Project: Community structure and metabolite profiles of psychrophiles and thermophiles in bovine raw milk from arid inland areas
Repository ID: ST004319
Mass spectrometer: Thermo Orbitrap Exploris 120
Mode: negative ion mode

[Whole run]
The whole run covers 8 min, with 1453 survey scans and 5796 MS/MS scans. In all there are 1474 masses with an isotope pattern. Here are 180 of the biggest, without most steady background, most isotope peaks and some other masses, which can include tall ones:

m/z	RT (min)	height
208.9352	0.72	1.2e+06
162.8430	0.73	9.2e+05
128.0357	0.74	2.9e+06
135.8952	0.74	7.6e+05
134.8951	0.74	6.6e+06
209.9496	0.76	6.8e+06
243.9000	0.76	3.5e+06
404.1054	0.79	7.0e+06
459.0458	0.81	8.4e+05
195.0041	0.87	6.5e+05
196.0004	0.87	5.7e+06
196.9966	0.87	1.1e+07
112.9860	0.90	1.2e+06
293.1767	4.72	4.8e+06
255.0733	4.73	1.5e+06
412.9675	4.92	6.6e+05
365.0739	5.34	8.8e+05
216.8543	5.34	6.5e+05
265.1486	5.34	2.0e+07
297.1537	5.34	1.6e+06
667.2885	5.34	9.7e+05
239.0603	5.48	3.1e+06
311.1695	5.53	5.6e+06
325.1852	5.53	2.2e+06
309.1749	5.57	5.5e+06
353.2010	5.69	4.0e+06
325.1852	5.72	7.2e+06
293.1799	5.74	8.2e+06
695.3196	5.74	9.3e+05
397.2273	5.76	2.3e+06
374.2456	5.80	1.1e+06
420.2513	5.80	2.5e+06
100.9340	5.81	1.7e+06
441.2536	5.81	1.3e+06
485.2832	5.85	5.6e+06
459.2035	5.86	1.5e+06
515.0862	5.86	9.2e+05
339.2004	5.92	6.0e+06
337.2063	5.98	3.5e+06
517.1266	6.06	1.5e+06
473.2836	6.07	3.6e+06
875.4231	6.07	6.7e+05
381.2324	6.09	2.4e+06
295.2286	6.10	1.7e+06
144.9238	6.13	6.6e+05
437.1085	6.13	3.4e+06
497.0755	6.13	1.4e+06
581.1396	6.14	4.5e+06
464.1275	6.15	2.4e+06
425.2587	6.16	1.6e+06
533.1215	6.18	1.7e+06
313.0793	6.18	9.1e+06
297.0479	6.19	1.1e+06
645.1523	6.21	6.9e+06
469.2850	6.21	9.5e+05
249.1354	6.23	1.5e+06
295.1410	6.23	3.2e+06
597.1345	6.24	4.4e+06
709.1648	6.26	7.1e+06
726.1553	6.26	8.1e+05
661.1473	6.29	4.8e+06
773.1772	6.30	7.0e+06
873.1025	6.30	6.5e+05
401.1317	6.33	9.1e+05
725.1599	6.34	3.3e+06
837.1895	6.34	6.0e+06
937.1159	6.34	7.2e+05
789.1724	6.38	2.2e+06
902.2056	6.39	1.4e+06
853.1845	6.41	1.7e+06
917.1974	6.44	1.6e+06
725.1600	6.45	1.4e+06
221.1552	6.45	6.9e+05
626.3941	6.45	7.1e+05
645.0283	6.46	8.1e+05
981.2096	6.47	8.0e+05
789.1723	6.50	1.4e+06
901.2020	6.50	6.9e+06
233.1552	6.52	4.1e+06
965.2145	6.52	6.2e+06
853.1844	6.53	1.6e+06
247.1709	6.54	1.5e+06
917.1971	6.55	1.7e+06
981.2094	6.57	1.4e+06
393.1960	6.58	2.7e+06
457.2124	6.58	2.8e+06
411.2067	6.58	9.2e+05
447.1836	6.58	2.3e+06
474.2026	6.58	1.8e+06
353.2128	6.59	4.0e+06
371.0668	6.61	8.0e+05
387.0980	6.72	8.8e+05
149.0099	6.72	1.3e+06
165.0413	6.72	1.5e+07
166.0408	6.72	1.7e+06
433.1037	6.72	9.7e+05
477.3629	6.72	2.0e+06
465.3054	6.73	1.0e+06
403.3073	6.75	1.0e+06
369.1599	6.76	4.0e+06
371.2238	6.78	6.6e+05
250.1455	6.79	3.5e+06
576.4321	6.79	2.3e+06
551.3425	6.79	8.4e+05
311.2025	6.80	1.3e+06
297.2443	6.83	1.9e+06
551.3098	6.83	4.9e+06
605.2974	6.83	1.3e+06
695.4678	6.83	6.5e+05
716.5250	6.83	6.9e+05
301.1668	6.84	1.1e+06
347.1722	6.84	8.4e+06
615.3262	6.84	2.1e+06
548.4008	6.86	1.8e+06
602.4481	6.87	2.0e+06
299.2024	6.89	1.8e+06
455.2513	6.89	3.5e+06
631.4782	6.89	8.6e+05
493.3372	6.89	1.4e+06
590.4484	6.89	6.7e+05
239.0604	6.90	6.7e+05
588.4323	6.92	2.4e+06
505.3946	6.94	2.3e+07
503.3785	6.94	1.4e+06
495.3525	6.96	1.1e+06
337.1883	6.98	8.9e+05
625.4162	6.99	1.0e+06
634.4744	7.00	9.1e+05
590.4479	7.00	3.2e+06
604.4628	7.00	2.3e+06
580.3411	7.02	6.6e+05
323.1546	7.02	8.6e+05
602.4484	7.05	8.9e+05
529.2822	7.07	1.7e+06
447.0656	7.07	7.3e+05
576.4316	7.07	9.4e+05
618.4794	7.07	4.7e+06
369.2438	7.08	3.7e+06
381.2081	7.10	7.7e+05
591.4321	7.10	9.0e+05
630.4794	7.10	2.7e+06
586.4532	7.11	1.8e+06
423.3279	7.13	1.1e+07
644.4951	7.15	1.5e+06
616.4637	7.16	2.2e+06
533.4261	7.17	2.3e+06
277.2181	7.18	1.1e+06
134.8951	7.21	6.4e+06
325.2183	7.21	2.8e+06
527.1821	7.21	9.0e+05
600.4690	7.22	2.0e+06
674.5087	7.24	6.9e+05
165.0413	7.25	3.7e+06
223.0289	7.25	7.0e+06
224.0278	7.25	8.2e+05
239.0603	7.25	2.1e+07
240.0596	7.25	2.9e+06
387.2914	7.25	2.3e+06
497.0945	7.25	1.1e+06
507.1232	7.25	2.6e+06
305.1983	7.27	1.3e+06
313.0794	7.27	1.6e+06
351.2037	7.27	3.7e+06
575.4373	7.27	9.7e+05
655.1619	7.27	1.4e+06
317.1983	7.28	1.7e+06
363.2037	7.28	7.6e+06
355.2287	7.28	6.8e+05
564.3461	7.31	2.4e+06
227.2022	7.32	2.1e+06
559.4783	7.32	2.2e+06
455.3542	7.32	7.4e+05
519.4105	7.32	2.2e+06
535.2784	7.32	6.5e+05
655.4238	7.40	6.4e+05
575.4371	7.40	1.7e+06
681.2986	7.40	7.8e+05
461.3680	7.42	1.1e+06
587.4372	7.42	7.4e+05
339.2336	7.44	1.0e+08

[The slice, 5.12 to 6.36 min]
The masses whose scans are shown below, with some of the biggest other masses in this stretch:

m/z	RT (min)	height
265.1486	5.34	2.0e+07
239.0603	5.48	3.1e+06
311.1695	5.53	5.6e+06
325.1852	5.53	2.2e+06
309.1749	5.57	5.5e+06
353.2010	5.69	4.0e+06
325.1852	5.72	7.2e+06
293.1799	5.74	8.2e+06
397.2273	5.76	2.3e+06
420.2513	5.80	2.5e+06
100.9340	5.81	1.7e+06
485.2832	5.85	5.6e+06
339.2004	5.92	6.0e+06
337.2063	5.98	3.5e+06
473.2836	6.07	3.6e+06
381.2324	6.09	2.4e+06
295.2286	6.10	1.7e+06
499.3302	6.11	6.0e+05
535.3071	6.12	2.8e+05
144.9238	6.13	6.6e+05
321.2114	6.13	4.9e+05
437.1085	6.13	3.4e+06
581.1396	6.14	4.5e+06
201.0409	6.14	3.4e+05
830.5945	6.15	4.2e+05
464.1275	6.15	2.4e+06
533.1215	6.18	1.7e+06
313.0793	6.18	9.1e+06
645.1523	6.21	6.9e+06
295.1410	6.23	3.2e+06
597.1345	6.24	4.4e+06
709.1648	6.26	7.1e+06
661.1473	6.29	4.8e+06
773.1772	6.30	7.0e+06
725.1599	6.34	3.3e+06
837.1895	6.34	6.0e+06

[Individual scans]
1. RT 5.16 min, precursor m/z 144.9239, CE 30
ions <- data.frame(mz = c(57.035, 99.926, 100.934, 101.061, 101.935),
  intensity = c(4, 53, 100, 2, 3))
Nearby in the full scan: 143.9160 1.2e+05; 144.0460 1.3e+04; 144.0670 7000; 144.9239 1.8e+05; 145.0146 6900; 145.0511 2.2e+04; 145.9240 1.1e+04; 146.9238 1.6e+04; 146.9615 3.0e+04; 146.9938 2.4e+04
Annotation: Likely inorganic or metal-containing ion. Confidence 0.80.

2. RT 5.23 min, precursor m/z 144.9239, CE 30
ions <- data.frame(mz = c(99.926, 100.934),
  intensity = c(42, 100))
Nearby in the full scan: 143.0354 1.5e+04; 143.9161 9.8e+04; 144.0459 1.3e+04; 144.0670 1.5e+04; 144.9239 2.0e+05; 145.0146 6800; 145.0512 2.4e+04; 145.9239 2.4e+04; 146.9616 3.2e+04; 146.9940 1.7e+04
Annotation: Likely inorganic or metal-containing ion. A better scan would help confirm this. Confidence 0.78.

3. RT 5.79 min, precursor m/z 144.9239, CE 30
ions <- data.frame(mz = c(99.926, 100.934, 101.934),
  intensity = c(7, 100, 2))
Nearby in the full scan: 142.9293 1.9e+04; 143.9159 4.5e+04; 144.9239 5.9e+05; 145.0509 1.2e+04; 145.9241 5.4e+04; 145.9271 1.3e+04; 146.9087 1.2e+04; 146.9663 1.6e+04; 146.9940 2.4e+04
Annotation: Likely inorganic or metal-containing ion. A better scan would help confirm this. Confidence 0.78.

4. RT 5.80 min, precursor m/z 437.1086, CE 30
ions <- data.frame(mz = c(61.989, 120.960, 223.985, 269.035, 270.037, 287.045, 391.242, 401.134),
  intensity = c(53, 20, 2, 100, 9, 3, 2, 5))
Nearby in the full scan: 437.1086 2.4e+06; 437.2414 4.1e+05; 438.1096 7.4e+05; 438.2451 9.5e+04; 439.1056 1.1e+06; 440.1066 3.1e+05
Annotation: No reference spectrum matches. Formula: undetermined.

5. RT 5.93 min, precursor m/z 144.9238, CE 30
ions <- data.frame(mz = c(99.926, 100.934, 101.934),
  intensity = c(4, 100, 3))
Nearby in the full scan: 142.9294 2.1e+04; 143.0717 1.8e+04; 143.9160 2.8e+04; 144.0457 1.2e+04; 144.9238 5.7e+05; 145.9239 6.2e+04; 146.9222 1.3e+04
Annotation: Likely inorganic or metal-containing ion. Confidence 0.80.

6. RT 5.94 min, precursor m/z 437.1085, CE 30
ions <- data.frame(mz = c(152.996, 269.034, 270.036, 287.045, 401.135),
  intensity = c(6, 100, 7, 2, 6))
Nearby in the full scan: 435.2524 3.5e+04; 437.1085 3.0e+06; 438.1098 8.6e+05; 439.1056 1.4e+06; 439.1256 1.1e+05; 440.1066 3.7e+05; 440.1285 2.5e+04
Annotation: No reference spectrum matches. Ranked ion formulas (unconfirmed): C14H22N4O10P-, score 0.27.

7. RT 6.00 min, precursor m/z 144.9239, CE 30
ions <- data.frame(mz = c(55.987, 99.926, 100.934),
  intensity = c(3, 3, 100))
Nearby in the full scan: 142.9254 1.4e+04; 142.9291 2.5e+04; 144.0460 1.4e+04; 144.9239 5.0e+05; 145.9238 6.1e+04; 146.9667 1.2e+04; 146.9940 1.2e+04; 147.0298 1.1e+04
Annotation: Likely inorganic or metal-containing ion. A better scan would help confirm this. Confidence 0.78.

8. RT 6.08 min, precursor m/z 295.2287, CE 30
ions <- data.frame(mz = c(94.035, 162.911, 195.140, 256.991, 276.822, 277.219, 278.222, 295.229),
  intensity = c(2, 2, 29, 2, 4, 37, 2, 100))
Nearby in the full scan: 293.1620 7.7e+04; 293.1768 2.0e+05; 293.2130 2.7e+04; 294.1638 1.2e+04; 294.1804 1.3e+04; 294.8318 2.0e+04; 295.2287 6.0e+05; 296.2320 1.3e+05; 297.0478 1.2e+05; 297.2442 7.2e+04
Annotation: Ion C18H31O3-, likely [M-H]- of C18H32O3; structure open. Confidence 0.98. Class: Fatty Acyls.
Fragment ions:
- 295.229: precursor
- 277.219: C18H29O2- (H2O lost)
- 195.140: C12H19O2- (C6H12O lost)

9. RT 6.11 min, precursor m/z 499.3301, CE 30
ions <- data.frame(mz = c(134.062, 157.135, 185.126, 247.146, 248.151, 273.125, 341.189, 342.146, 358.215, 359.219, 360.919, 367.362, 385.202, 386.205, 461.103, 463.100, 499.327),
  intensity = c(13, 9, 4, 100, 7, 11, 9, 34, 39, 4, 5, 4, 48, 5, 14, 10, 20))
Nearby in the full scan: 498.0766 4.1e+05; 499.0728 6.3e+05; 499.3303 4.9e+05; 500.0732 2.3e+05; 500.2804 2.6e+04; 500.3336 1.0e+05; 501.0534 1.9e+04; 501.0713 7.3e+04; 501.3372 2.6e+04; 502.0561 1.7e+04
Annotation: Tentatively Adouetine X, CCC(C)C1N=C(O)C(NC(=O)C(CC(C)C)N(C)C)C(C(C)C)Oc2ccc(cc2)C=CN=C1O or a related isomer (C28H44N4O4, [M-H]-). Confidence 0.63. Class: Carboxylic acids and derivatives. The spectrum may be mixed.
Fragment ions:
- 499.327: precursor
- 385.202: C21H27N3O4-•
- 358.215: C20H28N3O3- (C8H15NO lost)
- 342.146: C18H20N3O4- (C10H23N lost)
- 341.189: C20H25N2O3- (C8H18N2O lost)
- 273.125: C15H17N2O3-
- 247.146: C14H19N2O2-
- 157.135: C8H17N2O-
- 134.062: C8H8NO-
Chance of each structure for C28H44N4O4 [M-H]-:
- Adouetine X, CCC(C)C1N=C(O)C(NC(=O)C(CC(C)C)N(C)C)C(C(C)C)Oc2ccc(cc2)C=CN=C1O (0.08)
- franganine, CC(C)CC1NC(=O)C(NC(=O)C(CC(C)C)N(C)C)C(C(C)C)Oc2ccc(cc2)C=CNC1=O (0.06)
- not listed (0.86)

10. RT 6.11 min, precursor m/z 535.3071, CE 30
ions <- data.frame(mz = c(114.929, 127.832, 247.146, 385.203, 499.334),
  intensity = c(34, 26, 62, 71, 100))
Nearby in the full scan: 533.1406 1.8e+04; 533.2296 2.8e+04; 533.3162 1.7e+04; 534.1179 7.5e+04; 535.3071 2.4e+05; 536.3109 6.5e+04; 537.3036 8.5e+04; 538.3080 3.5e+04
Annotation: Elutes with scan 9, and the two masses fit one molecule, C28H44N4O4, as [M-H]- there and [M+Cl]- here. So this ion is probably C28H44ClN4O4-.

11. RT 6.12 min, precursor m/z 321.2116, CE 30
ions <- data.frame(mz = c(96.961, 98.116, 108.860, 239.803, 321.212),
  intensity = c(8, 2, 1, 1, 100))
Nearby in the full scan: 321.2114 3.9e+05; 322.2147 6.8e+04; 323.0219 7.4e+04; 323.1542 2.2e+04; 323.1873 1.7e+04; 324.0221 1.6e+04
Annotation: Tentative composition C16H33O4S-. Confidence 0.66.
Fragment ions:
- 321.212: precursor
- 96.961: HO4S-
Chance of each structure for C16H34O4S [M-H]-:
- Hexadecyl sulfate, CCCCCCCCCCCCCCCCOS(=O)(=O)O (0.29)
- 2-hexyldecyl hydrogen sulfate, CCCCCCCCC(CCCCCC)COS(=O)(=O)O (0.04)
- hexadecan-2-yl hydrogen sulfate, CCCCCCCCCCCCCCC(C)OS(=O)(=O)O (0.04)
- 7-methylpentadecyl hydrogen sulfate, CCCCCCCCC(C)CCCCCCOS(=O)(=O)O (0.03)
- not listed (0.60)

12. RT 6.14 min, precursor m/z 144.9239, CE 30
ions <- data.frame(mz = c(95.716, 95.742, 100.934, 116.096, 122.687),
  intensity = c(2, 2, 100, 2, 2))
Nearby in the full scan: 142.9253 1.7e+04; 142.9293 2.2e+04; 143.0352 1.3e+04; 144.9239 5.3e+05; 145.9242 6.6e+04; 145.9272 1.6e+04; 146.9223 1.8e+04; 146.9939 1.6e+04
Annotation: Likely inorganic or metal-containing ion. A better scan would help confirm this. Confidence 0.78.

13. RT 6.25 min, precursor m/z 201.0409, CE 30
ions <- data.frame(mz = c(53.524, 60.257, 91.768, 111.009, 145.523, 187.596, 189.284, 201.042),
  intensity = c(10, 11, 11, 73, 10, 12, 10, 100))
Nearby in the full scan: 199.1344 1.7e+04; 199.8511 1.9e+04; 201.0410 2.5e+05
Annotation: Ion C8H9O6-, likely [M-H]- of C8H10O6; structure open. A better scan would help confirm this. Confidence 0.80.
Fragment ions:
- 201.042: precursor
- 111.009: C5H3O3- (C3H6O3 lost)
Chance of each structure for C8H10O6 [M-H]-:
- Ethyl aconitate, CCOC(=O)C=C(CC(=O)O)C(=O)O (0.24)
- 2-(3-ethoxy-3-oxopropylidene)propanedioic acid, CCOC(=O)CC=C(C(=O)O)C(=O)O (0.16)
- 3-ethoxycarbonylpent-2-enedioic acid, CCOC(=O)C(=CC(=O)O)CC(=O)O (0.15)
- not listed (0.45)

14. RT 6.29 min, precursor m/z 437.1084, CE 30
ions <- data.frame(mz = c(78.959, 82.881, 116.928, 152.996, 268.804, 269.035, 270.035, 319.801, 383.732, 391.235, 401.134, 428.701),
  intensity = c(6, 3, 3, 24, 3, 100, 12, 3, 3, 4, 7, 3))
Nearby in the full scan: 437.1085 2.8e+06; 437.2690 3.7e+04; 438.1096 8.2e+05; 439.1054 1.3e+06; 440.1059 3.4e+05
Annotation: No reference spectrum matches. Ranked ion formulas (unconfirmed): C14H22N4O10P-, score 0.19.

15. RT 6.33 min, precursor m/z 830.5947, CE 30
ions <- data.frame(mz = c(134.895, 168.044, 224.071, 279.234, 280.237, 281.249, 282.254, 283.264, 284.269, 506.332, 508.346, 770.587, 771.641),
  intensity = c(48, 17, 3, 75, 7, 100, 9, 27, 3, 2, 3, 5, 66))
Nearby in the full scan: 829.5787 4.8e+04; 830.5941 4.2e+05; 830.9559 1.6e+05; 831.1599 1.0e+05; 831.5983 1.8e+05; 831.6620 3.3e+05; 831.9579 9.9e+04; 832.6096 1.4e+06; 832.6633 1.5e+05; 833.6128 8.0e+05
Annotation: Ion C45H85NO10P-, likely [M+HCOO]- of C44H84NO8P; structure open. Confidence 0.97. Class: Glycerophospholipids.
Fragment ions:
- 283.264: C18H35O2-
- 281.249: C18H33O2-
- 279.234: C18H31O2-
- 168.044: C4H11NO4P-

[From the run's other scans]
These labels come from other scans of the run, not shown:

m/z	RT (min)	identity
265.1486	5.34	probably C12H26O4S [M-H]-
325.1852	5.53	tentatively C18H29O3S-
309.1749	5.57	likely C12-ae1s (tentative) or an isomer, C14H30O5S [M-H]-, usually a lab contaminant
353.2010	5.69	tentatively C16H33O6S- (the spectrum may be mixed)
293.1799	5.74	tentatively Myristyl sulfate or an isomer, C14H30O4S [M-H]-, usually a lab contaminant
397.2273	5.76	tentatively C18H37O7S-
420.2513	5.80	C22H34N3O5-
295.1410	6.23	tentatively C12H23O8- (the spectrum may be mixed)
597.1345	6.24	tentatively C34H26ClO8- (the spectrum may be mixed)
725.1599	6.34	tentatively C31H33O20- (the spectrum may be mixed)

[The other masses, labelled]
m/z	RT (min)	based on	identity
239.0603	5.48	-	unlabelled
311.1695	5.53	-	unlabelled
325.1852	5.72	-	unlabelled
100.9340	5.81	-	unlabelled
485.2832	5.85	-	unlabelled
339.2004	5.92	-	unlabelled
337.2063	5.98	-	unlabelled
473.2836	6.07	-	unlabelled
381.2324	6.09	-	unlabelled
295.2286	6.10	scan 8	probably C18H32O3 [M-H]-
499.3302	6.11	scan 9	tentatively Adouetine X or an isomer, C28H44N4O4 [M-H]- (the spectrum may be mixed)
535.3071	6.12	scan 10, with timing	probably [M+Cl]- of the molecule that gives 499.3302 (tentatively Adouetine X or an isomer)
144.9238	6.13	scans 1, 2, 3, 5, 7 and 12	probably an inorganic or metal-containing ion
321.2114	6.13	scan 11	tentatively C16H33O4S-
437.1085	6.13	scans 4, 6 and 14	unlabelled
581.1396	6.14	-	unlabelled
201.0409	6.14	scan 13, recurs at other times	probably C8H10O6 [M-H]- (perhaps background, or a peak's tail)
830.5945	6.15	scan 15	probably C44H84NO8P [M+HCOO]-
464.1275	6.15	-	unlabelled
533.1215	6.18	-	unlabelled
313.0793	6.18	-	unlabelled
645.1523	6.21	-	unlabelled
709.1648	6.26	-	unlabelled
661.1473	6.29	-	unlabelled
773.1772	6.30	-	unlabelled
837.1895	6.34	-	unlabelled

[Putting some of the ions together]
- At 6.11 min, 2 masses probably come from one molecule, tentatively Adouetine X or an isomer (C28H44N4O4): 499.3302 [M-H]- and 535.3071 [M+Cl]-.